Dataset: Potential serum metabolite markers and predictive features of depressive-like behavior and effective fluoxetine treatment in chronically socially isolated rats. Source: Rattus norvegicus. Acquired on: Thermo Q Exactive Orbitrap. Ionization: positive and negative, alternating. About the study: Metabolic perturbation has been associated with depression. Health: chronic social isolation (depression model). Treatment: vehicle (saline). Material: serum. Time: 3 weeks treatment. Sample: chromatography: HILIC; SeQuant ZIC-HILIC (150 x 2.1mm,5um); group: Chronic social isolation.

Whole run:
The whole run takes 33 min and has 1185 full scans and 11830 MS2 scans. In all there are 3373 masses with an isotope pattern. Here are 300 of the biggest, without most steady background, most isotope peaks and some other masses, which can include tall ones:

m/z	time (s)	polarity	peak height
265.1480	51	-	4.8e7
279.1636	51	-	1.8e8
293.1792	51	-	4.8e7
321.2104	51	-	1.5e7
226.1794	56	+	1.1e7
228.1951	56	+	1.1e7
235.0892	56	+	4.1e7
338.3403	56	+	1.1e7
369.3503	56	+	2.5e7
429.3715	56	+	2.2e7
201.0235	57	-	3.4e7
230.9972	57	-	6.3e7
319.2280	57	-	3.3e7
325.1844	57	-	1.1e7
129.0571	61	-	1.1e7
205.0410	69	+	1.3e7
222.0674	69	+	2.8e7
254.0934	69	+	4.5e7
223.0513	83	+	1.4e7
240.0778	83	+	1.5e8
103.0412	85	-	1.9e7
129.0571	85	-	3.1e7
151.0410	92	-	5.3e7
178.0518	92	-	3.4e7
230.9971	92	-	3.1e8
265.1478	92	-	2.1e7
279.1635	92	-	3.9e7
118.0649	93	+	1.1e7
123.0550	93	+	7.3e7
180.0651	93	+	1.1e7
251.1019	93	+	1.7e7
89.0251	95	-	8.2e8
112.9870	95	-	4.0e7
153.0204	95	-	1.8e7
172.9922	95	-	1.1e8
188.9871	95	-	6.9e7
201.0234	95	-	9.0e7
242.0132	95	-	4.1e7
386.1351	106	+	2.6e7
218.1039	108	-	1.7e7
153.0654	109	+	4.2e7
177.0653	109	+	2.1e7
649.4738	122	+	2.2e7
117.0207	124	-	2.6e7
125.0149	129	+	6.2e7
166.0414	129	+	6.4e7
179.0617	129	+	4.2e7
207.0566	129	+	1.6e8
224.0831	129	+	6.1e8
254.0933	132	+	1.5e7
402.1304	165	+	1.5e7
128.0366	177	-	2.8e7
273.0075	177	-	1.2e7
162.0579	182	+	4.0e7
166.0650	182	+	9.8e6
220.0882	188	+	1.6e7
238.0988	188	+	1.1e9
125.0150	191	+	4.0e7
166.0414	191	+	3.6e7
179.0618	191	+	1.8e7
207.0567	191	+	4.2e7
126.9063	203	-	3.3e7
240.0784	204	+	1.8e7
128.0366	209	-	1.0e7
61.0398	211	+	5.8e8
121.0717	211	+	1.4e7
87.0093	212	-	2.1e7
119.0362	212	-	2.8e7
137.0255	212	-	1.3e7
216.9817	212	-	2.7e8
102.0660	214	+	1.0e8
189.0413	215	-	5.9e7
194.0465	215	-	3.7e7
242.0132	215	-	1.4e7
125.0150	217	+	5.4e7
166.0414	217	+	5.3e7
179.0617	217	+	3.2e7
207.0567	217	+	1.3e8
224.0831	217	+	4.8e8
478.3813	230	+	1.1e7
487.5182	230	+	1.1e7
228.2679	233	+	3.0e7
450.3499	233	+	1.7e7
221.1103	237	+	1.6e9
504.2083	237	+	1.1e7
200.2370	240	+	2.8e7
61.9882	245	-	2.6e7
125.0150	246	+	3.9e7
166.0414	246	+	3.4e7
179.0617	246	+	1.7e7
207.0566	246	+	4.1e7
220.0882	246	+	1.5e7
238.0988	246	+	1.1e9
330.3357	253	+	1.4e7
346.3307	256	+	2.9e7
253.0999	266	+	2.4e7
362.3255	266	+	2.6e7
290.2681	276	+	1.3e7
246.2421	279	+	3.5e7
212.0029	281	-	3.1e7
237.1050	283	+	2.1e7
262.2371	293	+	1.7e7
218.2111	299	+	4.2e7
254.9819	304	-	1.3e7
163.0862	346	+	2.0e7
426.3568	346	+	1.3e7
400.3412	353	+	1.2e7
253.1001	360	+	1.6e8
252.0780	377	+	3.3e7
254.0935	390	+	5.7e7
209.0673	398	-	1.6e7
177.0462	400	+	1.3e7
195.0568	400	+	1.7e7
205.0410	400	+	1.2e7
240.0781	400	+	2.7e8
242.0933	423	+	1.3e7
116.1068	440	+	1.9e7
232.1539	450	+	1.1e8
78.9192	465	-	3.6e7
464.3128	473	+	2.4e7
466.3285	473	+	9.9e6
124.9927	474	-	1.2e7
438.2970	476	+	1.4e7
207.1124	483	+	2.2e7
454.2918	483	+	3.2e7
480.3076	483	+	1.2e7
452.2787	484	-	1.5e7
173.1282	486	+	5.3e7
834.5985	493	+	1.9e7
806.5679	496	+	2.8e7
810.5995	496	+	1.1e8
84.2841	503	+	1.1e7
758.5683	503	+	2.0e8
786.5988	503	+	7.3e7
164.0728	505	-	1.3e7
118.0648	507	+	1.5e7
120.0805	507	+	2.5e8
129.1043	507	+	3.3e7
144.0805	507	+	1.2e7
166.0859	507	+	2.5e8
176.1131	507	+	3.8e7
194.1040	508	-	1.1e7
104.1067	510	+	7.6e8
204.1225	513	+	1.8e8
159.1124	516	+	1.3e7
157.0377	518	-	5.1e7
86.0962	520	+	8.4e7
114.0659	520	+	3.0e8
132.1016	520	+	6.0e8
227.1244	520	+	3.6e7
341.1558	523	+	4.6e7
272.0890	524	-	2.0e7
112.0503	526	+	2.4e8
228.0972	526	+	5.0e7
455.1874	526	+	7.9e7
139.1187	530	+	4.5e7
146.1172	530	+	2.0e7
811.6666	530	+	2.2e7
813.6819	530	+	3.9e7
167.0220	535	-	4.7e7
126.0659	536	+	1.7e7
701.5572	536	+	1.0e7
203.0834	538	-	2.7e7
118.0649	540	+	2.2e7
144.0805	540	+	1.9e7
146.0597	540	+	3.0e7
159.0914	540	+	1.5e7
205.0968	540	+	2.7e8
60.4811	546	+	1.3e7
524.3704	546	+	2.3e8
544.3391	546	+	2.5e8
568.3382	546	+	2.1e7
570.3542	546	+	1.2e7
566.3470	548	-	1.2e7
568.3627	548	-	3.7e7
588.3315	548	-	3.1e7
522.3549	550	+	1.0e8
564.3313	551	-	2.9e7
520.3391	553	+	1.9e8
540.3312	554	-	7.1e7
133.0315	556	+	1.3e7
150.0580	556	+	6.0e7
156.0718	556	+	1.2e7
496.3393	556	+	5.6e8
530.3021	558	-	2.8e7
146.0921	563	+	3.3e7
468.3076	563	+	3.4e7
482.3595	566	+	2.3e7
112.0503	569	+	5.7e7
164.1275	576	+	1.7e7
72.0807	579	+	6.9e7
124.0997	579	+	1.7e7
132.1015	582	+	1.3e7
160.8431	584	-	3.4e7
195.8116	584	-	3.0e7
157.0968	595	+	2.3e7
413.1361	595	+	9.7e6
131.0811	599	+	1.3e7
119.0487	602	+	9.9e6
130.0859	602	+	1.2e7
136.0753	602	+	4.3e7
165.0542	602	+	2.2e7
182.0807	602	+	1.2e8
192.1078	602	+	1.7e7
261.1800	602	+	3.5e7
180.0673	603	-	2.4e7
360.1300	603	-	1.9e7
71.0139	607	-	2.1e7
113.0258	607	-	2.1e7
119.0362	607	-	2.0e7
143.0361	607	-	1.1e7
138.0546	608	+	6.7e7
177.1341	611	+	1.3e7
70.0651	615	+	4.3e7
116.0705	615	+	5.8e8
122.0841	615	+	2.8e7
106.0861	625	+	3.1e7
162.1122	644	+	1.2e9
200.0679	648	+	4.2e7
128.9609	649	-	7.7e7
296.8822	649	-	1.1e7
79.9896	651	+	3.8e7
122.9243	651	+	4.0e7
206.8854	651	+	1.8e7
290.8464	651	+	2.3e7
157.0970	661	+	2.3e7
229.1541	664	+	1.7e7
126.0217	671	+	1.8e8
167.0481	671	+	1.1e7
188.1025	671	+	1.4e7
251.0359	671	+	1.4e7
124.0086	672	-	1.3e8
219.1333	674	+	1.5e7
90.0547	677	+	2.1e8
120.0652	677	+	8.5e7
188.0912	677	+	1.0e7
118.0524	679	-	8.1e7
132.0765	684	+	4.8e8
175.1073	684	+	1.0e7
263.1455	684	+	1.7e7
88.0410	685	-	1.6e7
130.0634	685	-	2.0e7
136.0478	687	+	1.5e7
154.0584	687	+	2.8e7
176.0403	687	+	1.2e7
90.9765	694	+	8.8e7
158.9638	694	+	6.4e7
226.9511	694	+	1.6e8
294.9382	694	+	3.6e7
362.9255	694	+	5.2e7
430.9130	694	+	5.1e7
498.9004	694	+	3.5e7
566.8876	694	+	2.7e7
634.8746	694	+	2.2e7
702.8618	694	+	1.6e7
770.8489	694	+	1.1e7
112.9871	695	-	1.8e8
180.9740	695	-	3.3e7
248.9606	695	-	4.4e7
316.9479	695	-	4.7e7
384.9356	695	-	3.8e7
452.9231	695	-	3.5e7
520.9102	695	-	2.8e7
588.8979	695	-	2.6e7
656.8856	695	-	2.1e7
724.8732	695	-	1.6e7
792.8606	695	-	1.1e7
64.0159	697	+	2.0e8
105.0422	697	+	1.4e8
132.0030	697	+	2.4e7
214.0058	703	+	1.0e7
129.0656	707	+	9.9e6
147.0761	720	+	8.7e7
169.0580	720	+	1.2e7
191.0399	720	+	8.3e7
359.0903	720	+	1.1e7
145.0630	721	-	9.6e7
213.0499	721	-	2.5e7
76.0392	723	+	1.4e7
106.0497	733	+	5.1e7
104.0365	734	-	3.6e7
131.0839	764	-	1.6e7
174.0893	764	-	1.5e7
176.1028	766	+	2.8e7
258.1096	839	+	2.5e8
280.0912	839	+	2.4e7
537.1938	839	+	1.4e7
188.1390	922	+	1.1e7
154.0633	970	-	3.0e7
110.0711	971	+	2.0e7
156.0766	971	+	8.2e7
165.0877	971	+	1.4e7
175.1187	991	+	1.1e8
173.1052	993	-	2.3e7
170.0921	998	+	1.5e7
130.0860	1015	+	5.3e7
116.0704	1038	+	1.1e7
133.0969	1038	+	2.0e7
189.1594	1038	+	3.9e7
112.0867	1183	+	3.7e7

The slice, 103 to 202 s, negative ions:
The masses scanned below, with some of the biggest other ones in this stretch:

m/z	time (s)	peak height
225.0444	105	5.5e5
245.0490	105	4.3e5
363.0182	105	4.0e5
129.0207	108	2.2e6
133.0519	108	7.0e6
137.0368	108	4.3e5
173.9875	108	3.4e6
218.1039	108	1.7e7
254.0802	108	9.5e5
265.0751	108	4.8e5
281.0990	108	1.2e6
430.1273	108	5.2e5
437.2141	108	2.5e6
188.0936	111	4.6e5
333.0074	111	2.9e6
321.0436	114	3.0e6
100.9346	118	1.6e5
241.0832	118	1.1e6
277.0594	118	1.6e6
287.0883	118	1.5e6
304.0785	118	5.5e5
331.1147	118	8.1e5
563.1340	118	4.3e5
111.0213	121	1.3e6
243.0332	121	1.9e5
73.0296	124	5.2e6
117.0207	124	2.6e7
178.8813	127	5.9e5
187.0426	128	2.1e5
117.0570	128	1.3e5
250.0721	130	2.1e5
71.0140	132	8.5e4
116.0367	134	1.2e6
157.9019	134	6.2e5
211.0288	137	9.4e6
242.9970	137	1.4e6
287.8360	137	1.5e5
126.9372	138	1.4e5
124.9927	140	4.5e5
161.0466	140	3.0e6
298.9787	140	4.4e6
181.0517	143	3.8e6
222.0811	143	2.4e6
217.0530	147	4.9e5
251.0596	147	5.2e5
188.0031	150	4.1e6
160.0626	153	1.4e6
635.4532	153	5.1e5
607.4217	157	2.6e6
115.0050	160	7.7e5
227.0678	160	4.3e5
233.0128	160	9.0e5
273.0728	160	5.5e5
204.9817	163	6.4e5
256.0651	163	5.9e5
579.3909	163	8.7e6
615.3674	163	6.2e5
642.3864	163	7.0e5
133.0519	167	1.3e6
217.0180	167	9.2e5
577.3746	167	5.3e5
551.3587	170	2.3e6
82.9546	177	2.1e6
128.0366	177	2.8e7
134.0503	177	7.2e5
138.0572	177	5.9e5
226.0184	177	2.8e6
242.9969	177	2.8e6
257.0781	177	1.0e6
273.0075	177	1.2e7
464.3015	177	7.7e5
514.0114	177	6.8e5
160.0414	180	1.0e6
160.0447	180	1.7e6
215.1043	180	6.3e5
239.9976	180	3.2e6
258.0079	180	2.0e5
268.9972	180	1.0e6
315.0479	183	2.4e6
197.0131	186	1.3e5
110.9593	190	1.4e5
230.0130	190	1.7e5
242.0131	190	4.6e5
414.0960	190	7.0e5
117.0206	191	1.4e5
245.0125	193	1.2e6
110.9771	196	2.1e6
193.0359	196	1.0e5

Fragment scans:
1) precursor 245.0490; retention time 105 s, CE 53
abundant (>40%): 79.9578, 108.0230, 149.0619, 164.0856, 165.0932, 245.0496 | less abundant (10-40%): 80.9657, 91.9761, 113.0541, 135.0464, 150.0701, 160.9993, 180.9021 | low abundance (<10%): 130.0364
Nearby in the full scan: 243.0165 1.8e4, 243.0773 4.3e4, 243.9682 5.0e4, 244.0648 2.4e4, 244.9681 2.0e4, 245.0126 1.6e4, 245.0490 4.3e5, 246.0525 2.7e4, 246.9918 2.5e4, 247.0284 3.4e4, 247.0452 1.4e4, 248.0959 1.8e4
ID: Assigned product ions: 165.0932 C10H13O2-, 149.0619 C9H9O2-, 135.0464 C8H7O2-, 80.9657 HO3S-. C10H13O5S-; most likely C10H14O5S as [M-H]-. No structure assigned. Likely class: Organic sulfuric acids and derivatives.
Ranked candidates for C10H14O5S [M-H]-: (3-tert-butyl-4-hydroxyphenyl) hydrogen sulfate, CC(C)(C)c1cc(OS(=O)(=O)O)ccc1O (0.16); (2-tert-butyl-4-hydroxyphenyl) hydrogen sulfate, CC(C)(C)c1cc(O)ccc1OS(=O)(=O)O (in silico) (0.07); not listed (0.77)

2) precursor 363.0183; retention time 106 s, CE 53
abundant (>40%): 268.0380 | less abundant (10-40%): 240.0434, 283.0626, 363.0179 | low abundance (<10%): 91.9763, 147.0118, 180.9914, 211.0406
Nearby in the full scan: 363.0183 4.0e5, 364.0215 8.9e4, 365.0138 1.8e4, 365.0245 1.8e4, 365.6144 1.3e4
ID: Fragment formulas: 283.0626 C16H11O5-, 211.0406 C13H7O3-. C16H11O8S-; most likely C16H12O8S as [M-H]-. No structure assigned.

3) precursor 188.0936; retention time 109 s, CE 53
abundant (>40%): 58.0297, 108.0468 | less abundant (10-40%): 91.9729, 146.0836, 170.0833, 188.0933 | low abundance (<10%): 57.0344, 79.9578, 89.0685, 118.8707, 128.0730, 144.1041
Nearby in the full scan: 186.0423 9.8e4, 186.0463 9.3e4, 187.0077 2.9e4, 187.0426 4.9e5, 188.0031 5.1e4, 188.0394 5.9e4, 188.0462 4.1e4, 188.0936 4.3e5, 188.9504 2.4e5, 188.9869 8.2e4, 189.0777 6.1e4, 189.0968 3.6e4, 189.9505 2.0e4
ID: Assigned ions: 170.0833 C8H12NO3-, 108.0468 C6H6NO-, 58.0297 C2H4NO-. The ion is C8H14NO4-.

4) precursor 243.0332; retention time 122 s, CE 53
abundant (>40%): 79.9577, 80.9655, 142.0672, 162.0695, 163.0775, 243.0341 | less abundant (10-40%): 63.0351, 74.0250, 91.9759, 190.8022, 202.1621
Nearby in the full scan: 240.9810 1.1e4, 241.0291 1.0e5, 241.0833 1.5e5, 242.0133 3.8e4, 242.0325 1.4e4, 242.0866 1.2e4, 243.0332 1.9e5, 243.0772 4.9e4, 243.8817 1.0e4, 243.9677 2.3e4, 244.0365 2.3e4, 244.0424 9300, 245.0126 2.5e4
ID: Peaks explained: 163.0775 C10H11O2-, 80.9655 HO3S-. C10H11O5S-; most likely C10H12O5S as [M-H]-. No structure assigned.

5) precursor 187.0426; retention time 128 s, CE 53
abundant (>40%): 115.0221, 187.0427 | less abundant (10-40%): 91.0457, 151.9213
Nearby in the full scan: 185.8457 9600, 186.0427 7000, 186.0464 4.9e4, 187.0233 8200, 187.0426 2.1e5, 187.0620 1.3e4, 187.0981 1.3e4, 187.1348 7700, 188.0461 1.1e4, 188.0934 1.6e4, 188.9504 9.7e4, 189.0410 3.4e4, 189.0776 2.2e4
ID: C8H11O3S-; most likely C8H12O3S as [M-H]-. No structure assigned. A better scan would help confirm this.

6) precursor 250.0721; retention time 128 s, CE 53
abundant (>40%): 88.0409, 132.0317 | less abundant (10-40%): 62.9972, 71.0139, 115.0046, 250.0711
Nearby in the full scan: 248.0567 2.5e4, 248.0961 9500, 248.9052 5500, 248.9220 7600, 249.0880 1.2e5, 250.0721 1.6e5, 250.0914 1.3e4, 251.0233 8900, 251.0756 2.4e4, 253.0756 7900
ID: Assigned ions: 115.0046 C4H3O4-, 88.0409 C3H6NO2-, 71.0139 C3H3O2-. Likely Phenylacetylaspartic acid, O=C(O)CC(NC(=O)Cc1ccccc1)C(=O)O (C12H13NO5, [M-H]-).
Ranked candidates for C12H13NO5 [M-H]-: Phenylacetylaspartic acid, O=C(O)CC(NC(=O)Cc1ccccc1)C(=O)O (0.84); not listed (0.16)

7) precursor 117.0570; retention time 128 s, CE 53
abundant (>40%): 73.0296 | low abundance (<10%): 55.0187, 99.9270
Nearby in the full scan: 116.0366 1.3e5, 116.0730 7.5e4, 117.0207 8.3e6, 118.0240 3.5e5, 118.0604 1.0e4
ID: No formula scored well. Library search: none. The spectrum may be mixed.

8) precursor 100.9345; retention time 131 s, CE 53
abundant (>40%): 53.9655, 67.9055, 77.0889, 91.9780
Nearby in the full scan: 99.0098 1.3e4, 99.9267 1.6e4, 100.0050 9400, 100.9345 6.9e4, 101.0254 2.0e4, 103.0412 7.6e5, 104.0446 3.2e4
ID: Likely inorganic or metal-containing ion.

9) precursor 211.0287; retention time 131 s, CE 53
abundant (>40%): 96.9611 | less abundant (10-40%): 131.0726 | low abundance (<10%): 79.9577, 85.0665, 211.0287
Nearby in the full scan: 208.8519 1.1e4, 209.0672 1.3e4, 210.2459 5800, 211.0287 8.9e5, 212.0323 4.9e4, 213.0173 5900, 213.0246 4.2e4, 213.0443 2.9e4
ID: Likely inorganic or metal-containing ion.

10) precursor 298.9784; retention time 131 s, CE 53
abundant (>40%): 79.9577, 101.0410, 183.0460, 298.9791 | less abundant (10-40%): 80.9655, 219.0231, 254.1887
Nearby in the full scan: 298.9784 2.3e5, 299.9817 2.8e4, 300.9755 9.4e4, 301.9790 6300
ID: Precursor loses SO3 to 219.0231. Assigned ions: 219.0231 C12H8ClO2-, 183.0460 C12H7O2-, 101.0410 C8H5-, 80.9655 HO3S-. Tentative composition C12H8ClO5S-.

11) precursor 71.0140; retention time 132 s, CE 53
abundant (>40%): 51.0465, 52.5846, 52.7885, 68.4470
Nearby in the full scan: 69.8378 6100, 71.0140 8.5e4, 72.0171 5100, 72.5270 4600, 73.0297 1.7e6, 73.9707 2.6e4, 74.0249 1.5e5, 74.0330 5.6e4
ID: Tentative composition C3H3O2-. Another ion of the same compound would help confirm this. Much of the strong signal is not assigned to this ion.

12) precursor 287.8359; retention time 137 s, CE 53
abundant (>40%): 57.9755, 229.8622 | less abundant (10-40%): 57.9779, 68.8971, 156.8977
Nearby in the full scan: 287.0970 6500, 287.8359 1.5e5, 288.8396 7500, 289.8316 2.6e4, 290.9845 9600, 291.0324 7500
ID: Likely inorganic or metal-containing ion.

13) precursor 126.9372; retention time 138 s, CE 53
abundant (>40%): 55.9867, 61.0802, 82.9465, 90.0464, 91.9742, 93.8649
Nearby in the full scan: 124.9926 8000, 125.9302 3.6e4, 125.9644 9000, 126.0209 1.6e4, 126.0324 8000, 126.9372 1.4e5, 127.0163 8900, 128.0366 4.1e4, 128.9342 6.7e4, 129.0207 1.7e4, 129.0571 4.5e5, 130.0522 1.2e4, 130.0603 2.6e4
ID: Likely inorganic or metal-containing ion.

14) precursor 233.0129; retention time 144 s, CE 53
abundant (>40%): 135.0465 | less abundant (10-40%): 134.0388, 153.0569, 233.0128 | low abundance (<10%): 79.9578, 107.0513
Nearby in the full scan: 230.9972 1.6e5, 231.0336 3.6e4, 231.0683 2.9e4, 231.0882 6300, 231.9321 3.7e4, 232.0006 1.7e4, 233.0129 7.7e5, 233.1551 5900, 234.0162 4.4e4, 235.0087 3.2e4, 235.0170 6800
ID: Assigned product ions: 153.0569 C8H9O3-, 135.0465 C8H7O2-, 107.0513 C7H7O-. C8H9O6S-; most likely C8H10O6S as [M-H]-. No structure assigned.
Ranked candidates for C8H10O6S [M-H]-: CC(O)c1ccc(O)c(OS(=O)(=O)O)c1 (in silico) (0.13); CC(O)c1ccc(OS(=O)(=O)O)c(O)c1 (in silico) (0.04); not listed (0.83)

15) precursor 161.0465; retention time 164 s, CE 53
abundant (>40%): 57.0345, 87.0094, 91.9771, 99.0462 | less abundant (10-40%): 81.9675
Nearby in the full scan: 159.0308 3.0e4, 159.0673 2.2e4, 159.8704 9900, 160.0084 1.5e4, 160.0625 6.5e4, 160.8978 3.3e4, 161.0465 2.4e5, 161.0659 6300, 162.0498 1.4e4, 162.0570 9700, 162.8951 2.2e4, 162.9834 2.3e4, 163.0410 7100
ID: Peaks explained: 99.0462 C5H7O2-, 87.0094 C3H3O3-, 57.0345 C3H5O-. Tentative composition C6H9O5-.

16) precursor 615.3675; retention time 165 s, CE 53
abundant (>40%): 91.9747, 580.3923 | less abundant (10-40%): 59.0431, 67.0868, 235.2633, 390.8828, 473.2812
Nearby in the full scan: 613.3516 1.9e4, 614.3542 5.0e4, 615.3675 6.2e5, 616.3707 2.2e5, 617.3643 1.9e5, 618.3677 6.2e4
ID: The ion is C33H56ClO8-. Another ion of the same compound would help confirm this. Much of the strong signal is not assigned to this ion.

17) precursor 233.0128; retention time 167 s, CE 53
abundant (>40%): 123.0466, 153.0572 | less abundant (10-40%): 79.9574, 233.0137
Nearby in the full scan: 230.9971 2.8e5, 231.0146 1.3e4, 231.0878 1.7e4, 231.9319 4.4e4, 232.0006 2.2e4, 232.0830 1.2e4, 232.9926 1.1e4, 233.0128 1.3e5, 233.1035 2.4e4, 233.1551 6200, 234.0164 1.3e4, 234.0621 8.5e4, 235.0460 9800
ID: Precursor loses SO3 to 153.0572. The ion is C8H9O6S-. A better scan would help confirm this.

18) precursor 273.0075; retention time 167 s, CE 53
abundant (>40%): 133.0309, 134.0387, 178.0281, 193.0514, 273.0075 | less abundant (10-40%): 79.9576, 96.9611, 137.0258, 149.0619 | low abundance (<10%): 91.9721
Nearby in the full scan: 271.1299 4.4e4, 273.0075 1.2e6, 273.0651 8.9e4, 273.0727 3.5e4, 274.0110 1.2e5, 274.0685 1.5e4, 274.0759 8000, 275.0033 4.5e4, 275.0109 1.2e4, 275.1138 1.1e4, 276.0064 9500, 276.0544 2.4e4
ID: Precursor loses SO3 to 193.0514. Fragments: 193.0514 C10H9O4-, 133.0309 C8H5O2-, 96.9611 HO4S-. [M-H]- of C10H10O7S; best candidate, uncertain: ferulic acid 4-sulfate, COc1cc(C=CC(=O)O)ccc1OS(=O)(=O)O. Likely class: Cinnamic acids and derivatives.
Ranked candidates for C10H10O7S [M-H]-: ferulic acid 4-sulfate, COc1cc(C=CC(=O)O)ccc1OS(=O)(=O)O (0.56); Isoferulic acid 3-sulfate, COc1ccc(C=CC(=O)O)cc1OS(=O)(=O)O (0.09); not listed (0.35)

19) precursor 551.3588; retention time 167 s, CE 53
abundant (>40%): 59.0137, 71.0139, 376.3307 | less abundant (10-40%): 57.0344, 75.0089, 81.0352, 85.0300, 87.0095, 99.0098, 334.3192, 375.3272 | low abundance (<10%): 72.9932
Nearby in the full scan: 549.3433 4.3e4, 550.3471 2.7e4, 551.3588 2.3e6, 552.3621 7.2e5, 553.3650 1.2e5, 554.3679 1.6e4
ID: Tentative composition C31H51O8-.

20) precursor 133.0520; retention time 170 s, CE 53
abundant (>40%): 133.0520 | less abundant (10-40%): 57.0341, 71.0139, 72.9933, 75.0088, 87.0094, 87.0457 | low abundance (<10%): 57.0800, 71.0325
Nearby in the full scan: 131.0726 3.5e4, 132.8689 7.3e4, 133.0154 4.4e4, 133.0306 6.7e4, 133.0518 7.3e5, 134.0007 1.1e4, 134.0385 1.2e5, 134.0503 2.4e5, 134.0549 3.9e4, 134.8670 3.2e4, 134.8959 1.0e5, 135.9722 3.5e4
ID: No formula scored well. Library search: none.

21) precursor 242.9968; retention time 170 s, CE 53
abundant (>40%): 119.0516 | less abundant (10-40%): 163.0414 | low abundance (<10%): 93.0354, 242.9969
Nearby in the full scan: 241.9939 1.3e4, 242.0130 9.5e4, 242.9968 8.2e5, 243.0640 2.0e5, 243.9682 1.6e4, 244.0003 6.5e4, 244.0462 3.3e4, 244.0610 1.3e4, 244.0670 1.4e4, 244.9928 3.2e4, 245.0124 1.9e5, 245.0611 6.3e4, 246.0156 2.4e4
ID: Fragments: 163.0414 C9H7O3-, 119.0516 C8H7O-, 93.0354 C6H5O-. C9H7O6S-; most likely C9H8O6S as [M-H]-. No structure assigned.
Ranked candidates for C9H8O6S [M-H]-: 4-Hydroxycinnamic acid sulfate, O=C(O)C=Cc1ccc(OS(=O)(=O)O)cc1 (0.20); 3-(2-sulfooxyphenyl)prop-2-enoic acid, O=C(O)C=Cc1ccccc1OS(=O)(=O)O (0.08); 3-Hydroxycinnamate sulfate, O=C(O)C=Cc1cccc(OS(=O)(=O)O)c1 (0.03); not listed (0.69)

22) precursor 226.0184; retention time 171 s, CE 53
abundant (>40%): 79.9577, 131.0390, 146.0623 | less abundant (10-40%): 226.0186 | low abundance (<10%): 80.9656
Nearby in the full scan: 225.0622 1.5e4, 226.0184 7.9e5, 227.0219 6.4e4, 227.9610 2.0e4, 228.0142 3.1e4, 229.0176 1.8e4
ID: Likely calcium adduct ion: CaC11H8NO2-.

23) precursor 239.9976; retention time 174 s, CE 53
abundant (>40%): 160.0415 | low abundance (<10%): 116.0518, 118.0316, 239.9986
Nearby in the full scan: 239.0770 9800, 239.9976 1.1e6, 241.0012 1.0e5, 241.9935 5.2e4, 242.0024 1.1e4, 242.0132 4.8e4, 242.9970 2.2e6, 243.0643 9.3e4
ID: Peaks explained: 160.0415 C9H6NO2-, 116.0518 C8H6N-. C9H6NO5S-; most likely C9H7NO5S as [M-H]-. No structure assigned.

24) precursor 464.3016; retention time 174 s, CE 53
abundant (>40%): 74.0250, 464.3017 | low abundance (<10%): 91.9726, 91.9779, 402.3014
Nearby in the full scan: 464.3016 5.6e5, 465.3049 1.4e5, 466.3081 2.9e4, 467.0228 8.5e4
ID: [M-H]- of C26H43NO6; probably glycocholic acid, CC(CCC(=O)NCC(=O)O)C1CCC2C3C(O)CC4CC(O)CCC4(C)C3CC(O)C12C or a near isomer. A better scan would help confirm this.
Ranked candidates for C26H43NO6 [M-H]-: glycohyocholic acid, CC(CCC(=O)NCC(=O)O)C1CCC2C3C(O)C(O)C4CC(O)CCC4(C)C3CCC12C (0.14); glycocholic acid, CC(CCC(=O)NCC(=O)O)C1CCC2C3C(O)CC4CC(O)CCC4(C)C3CC(O)C12C (0.14); CC(CCC(=O)NCC(=O)O)C1CCC2C3(O)CCC4CC(O)CCC4(C)C3CC(O)C12C (0.03); not listed (0.69)

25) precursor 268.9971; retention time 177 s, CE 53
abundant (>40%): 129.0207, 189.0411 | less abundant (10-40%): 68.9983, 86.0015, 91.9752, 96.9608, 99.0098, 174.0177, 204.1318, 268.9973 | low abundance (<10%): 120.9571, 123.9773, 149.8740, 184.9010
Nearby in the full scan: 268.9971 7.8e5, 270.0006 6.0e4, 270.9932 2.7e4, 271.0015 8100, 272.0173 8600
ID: Precursor loses SO3 to 189.0411. Assigned product ions: 189.0411 C7H9O6-, 129.0207 C5H5O4-, 99.0098 C4H3O3-, 96.9608 HO4S-, 68.9983 C3HO2-. C7H9O9S-; most likely C7H10O9S as [M-H]-. No structure assigned.
Ranked candidates for C7H10O9S [M-H]-: COC1=C(OS(=O)(=O)O)C(=O)OC1C(O)CO (in silico) (0.13); COC1=C(OS(=O)(=O)O)C(C(O)CO)OC1=O (in silico) (0.08); not listed (0.79)

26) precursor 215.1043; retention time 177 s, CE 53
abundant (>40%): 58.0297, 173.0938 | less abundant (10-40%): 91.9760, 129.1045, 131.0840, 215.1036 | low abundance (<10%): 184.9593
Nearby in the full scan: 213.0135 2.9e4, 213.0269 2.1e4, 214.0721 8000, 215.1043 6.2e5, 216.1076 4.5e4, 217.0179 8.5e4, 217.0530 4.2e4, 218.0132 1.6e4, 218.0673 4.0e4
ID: Peaks explained: 173.0938 C7H13N2O3-, 129.1045 C6H13N2O-, 58.0297 C2H4NO-. Best structure, with high confidence: 2,5-Bis(acetylamino)pentanoic acid, CC(=O)NCCCC(NC(C)=O)C(=O)O (C9H16N2O4, [M-H]-).
Ranked candidates for C9H16N2O4 [M-H]-: 2,5-Bis(acetylamino)pentanoic acid, CC(=O)NCCCC(NC(C)=O)C(=O)O (0.96); not listed (0.04)

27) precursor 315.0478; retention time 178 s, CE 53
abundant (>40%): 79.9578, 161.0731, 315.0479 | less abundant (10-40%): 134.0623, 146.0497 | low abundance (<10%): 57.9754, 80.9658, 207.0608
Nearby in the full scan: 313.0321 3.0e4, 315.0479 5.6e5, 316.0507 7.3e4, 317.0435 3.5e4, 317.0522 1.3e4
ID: Peaks explained: 161.0731 C9H9N2O-, 134.0623 C8H8NO-, 80.9658 HO3S-, 57.9754 CNS-. Tentative composition C12H15N2O4S2-.
Ranked candidates for C12H16N2O4S2 [M-H]-: Cc1ccc(OS(=O)(=O)O)c(C)c1NC1=NCCCS1 (in silico) (0.14); not listed (0.86)

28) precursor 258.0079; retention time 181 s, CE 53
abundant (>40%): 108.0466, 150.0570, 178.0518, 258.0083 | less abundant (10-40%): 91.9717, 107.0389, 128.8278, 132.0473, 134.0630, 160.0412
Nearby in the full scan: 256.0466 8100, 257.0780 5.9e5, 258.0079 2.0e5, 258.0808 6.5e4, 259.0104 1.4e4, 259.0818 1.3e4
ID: Precursor loses SO3 to 178.0518. Peaks explained: 178.0518 C9H8NO3-, 160.0412 C9H6NO2-, 150.0570 C8H8NO2-, 108.0466 C6H6NO-. Tentative composition C9H8NO6S-.

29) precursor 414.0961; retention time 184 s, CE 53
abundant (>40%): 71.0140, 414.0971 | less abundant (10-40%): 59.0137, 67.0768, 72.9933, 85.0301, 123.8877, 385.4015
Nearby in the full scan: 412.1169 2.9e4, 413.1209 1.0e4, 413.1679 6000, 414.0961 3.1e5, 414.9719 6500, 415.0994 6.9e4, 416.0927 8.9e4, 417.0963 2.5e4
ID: Formula candidates: C18H21ClNO8- 0.39. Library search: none.

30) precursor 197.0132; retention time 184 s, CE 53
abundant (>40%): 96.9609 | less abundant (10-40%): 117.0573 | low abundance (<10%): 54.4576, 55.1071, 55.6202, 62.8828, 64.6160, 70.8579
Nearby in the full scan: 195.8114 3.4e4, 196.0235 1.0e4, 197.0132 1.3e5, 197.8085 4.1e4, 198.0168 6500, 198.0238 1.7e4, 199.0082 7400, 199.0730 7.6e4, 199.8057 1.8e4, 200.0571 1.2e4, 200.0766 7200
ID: Likely inorganic or metal-containing ion.

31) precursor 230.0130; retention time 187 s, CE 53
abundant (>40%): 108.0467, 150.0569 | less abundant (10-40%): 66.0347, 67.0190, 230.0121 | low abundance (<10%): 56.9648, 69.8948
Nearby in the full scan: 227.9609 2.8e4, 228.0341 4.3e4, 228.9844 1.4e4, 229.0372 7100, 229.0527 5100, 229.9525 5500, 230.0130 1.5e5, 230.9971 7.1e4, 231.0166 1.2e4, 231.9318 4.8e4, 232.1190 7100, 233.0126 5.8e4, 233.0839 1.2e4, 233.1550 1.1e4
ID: Precursor loses SO3 to 150.0569. Fragment formulas: 150.0569 C8H8NO2-, 108.0467 C6H6NO-, 66.0347 C4H4N-. Likely (3-acetamidophenyl) hydrogen sulfate, CC(=O)Nc1cccc(OS(=O)(=O)O)c1 (C8H9NO5S, [M-H]-).
Ranked candidates for C8H9NO5S [M-H]-: (3-acetamidophenyl) hydrogen sulfate, CC(=O)Nc1cccc(OS(=O)(=O)O)c1 (0.75); not listed (0.25)

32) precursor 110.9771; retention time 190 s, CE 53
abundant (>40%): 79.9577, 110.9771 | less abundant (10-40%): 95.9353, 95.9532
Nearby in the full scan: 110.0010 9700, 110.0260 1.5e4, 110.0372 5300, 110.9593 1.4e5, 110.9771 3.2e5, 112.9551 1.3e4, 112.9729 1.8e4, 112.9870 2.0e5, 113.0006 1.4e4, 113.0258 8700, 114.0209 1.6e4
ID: Likely inorganic or metal-containing ion.

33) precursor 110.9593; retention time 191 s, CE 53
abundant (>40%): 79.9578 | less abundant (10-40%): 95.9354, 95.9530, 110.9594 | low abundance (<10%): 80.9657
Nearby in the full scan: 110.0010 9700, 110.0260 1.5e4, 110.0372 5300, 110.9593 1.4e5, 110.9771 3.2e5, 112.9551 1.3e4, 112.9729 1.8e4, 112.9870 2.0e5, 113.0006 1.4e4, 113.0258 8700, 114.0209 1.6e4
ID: Likely inorganic or metal-containing ion. The spectrum may be mixed.

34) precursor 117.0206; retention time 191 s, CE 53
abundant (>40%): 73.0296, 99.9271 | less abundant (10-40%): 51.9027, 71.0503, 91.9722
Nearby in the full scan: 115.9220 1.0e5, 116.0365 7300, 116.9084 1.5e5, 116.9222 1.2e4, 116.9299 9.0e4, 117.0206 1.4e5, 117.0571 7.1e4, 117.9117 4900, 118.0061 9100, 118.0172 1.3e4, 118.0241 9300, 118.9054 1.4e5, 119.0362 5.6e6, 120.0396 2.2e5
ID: No formula scored well. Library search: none. The spectrum may be mixed.

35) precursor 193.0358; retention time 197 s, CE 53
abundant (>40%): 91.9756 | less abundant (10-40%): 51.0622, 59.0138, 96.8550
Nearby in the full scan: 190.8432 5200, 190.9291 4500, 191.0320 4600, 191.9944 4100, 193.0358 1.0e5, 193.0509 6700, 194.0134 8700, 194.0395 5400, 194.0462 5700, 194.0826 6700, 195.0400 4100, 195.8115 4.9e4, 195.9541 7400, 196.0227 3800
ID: Likely inorganic or metal-containing ion.

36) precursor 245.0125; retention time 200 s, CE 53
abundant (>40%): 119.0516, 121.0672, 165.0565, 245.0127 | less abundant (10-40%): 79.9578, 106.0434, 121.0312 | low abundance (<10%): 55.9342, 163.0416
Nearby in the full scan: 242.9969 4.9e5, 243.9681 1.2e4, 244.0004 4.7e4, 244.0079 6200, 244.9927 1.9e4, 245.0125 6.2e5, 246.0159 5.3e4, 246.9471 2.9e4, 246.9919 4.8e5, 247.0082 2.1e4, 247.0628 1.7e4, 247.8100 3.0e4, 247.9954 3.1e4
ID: Precursor loses SO3 to 165.0565. Tentative composition C9H9O6S-. A better scan would help confirm this.
Ranked candidates for C9H10O6S [M-H]-: 3-(3-Hydroxyphenyl)propionic acid sulfate, O=C(O)CCc1cccc(OS(=O)(=O)O)c1 (0.28); not listed (0.72)

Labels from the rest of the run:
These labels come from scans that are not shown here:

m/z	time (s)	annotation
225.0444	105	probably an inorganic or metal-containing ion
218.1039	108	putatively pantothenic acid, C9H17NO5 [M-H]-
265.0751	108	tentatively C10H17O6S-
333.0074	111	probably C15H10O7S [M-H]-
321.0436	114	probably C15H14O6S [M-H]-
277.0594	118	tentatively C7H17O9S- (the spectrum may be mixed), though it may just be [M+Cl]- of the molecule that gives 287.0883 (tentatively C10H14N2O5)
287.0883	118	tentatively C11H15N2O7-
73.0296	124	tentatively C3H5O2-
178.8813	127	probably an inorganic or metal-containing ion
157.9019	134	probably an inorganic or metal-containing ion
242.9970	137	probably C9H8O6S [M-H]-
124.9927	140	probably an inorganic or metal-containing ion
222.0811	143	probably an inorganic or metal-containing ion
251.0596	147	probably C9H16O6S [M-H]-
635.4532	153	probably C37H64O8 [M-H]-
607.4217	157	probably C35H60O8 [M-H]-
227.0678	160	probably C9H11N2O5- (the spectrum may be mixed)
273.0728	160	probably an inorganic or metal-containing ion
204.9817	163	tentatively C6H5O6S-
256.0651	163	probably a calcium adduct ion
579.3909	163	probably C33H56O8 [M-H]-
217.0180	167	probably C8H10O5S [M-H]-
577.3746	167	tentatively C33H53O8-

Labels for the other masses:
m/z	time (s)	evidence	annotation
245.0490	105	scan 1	probably C10H14O5S [M-H]-
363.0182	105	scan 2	probably C16H12O8S [M-H]-
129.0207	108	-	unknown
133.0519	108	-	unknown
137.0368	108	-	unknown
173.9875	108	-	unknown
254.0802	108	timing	probably [M+Cl]- of the molecule that gives 218.1039 (putatively pantothenic acid)
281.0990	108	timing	probably [M+NO3]- of the molecule that gives 218.1039 (putatively pantothenic acid)
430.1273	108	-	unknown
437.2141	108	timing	probably [2M-H]- of the molecule that gives 218.1039 (putatively pantothenic acid)
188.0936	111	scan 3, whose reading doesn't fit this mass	unknown
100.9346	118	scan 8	probably an inorganic or metal-containing ion
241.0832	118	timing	probably [M-H]- of the molecule that gives 287.0883 (tentatively C10H14N2O5)
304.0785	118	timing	probably [M+NO3]- of the molecule that gives 287.0883 (tentatively C10H14N2O5)
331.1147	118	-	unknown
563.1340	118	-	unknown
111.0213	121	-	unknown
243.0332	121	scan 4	probably C10H12O5S [M-H]-
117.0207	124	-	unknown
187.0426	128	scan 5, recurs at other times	probably C8H12O3S [M-H]- (perhaps background, or a peak's tail)
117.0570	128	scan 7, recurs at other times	unknown (perhaps background, or a peak's tail)
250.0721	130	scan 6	likely Phenylacetylaspartic acid, C12H13NO5 [M-H]-
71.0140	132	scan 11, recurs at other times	tentatively C3H3O2- (the spectrum may be mixed) (perhaps background, or a peak's tail)
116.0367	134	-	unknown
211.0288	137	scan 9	probably an inorganic or metal-containing ion
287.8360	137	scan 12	probably an inorganic or metal-containing ion
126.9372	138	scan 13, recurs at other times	probably an inorganic or metal-containing ion (perhaps background, or a peak's tail)
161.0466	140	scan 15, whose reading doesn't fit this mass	unknown
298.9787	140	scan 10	tentatively C12H8ClO5S-
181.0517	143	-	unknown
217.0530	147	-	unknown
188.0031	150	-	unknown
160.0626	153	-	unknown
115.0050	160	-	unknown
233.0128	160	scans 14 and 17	probably C8H10O6S [M-H]-
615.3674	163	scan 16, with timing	probably [M+Cl]- of the molecule that gives 579.3909 (C33H56O8)
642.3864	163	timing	probably [M+NO3]- of the molecule that gives 579.3909 (C33H56O8)
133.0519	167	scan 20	unknown
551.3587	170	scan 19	tentatively C31H51O8-
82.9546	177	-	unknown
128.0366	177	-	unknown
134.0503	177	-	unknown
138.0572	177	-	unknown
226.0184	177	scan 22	probably a calcium adduct ion
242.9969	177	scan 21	probably C9H8O6S [M-H]-
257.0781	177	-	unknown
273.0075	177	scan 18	tentatively ferulic acid 4-sulfate, C10H10O7S [M-H]-
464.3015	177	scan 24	likely glycocholic acid or an isomer, C26H43NO6 [M-H]-
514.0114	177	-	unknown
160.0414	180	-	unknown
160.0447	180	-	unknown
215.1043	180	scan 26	2,5-Bis(acetylamino)pentanoic acid, C9H16N2O4 [M-H]-
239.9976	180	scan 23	probably C9H7NO5S [M-H]-
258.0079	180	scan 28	tentatively C9H8NO6S-
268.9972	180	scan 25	probably C7H10O9S [M-H]-
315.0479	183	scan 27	tentatively C12H15N2O4S2-
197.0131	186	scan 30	probably an inorganic or metal-containing ion
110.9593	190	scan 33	probably an inorganic or metal-containing ion
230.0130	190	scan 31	likely (3-acetamidophenyl) hydrogen sulfate, C8H9NO5S [M-H]-
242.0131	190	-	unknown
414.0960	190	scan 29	unknown
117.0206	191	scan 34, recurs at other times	unknown (perhaps background, or a peak's tail)
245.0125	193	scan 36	tentatively C9H9O6S-
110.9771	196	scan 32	probably an inorganic or metal-containing ion
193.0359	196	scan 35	probably an inorganic or metal-containing ion

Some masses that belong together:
- At 108 s, 4 masses probably come from one molecule, putatively pantothenic acid (C9H17NO5): 218.1039 [M-H]-, 254.0802 [M+Cl]-, 281.0990 [M+NO3]- and 437.2141 [2M-H]-.
- At 118 s, 3 masses probably come from one molecule, C10H14N2O5: 287.0883 [M+HCOO]-, 241.0832 [M-H]- and 304.0785 [M+NO3]-.
- At 163 s, 3 masses probably come from one molecule, C33H56O8: 579.3909 [M-H]-, 615.3674 [M+Cl]- and 642.3864 [M+NO3]-.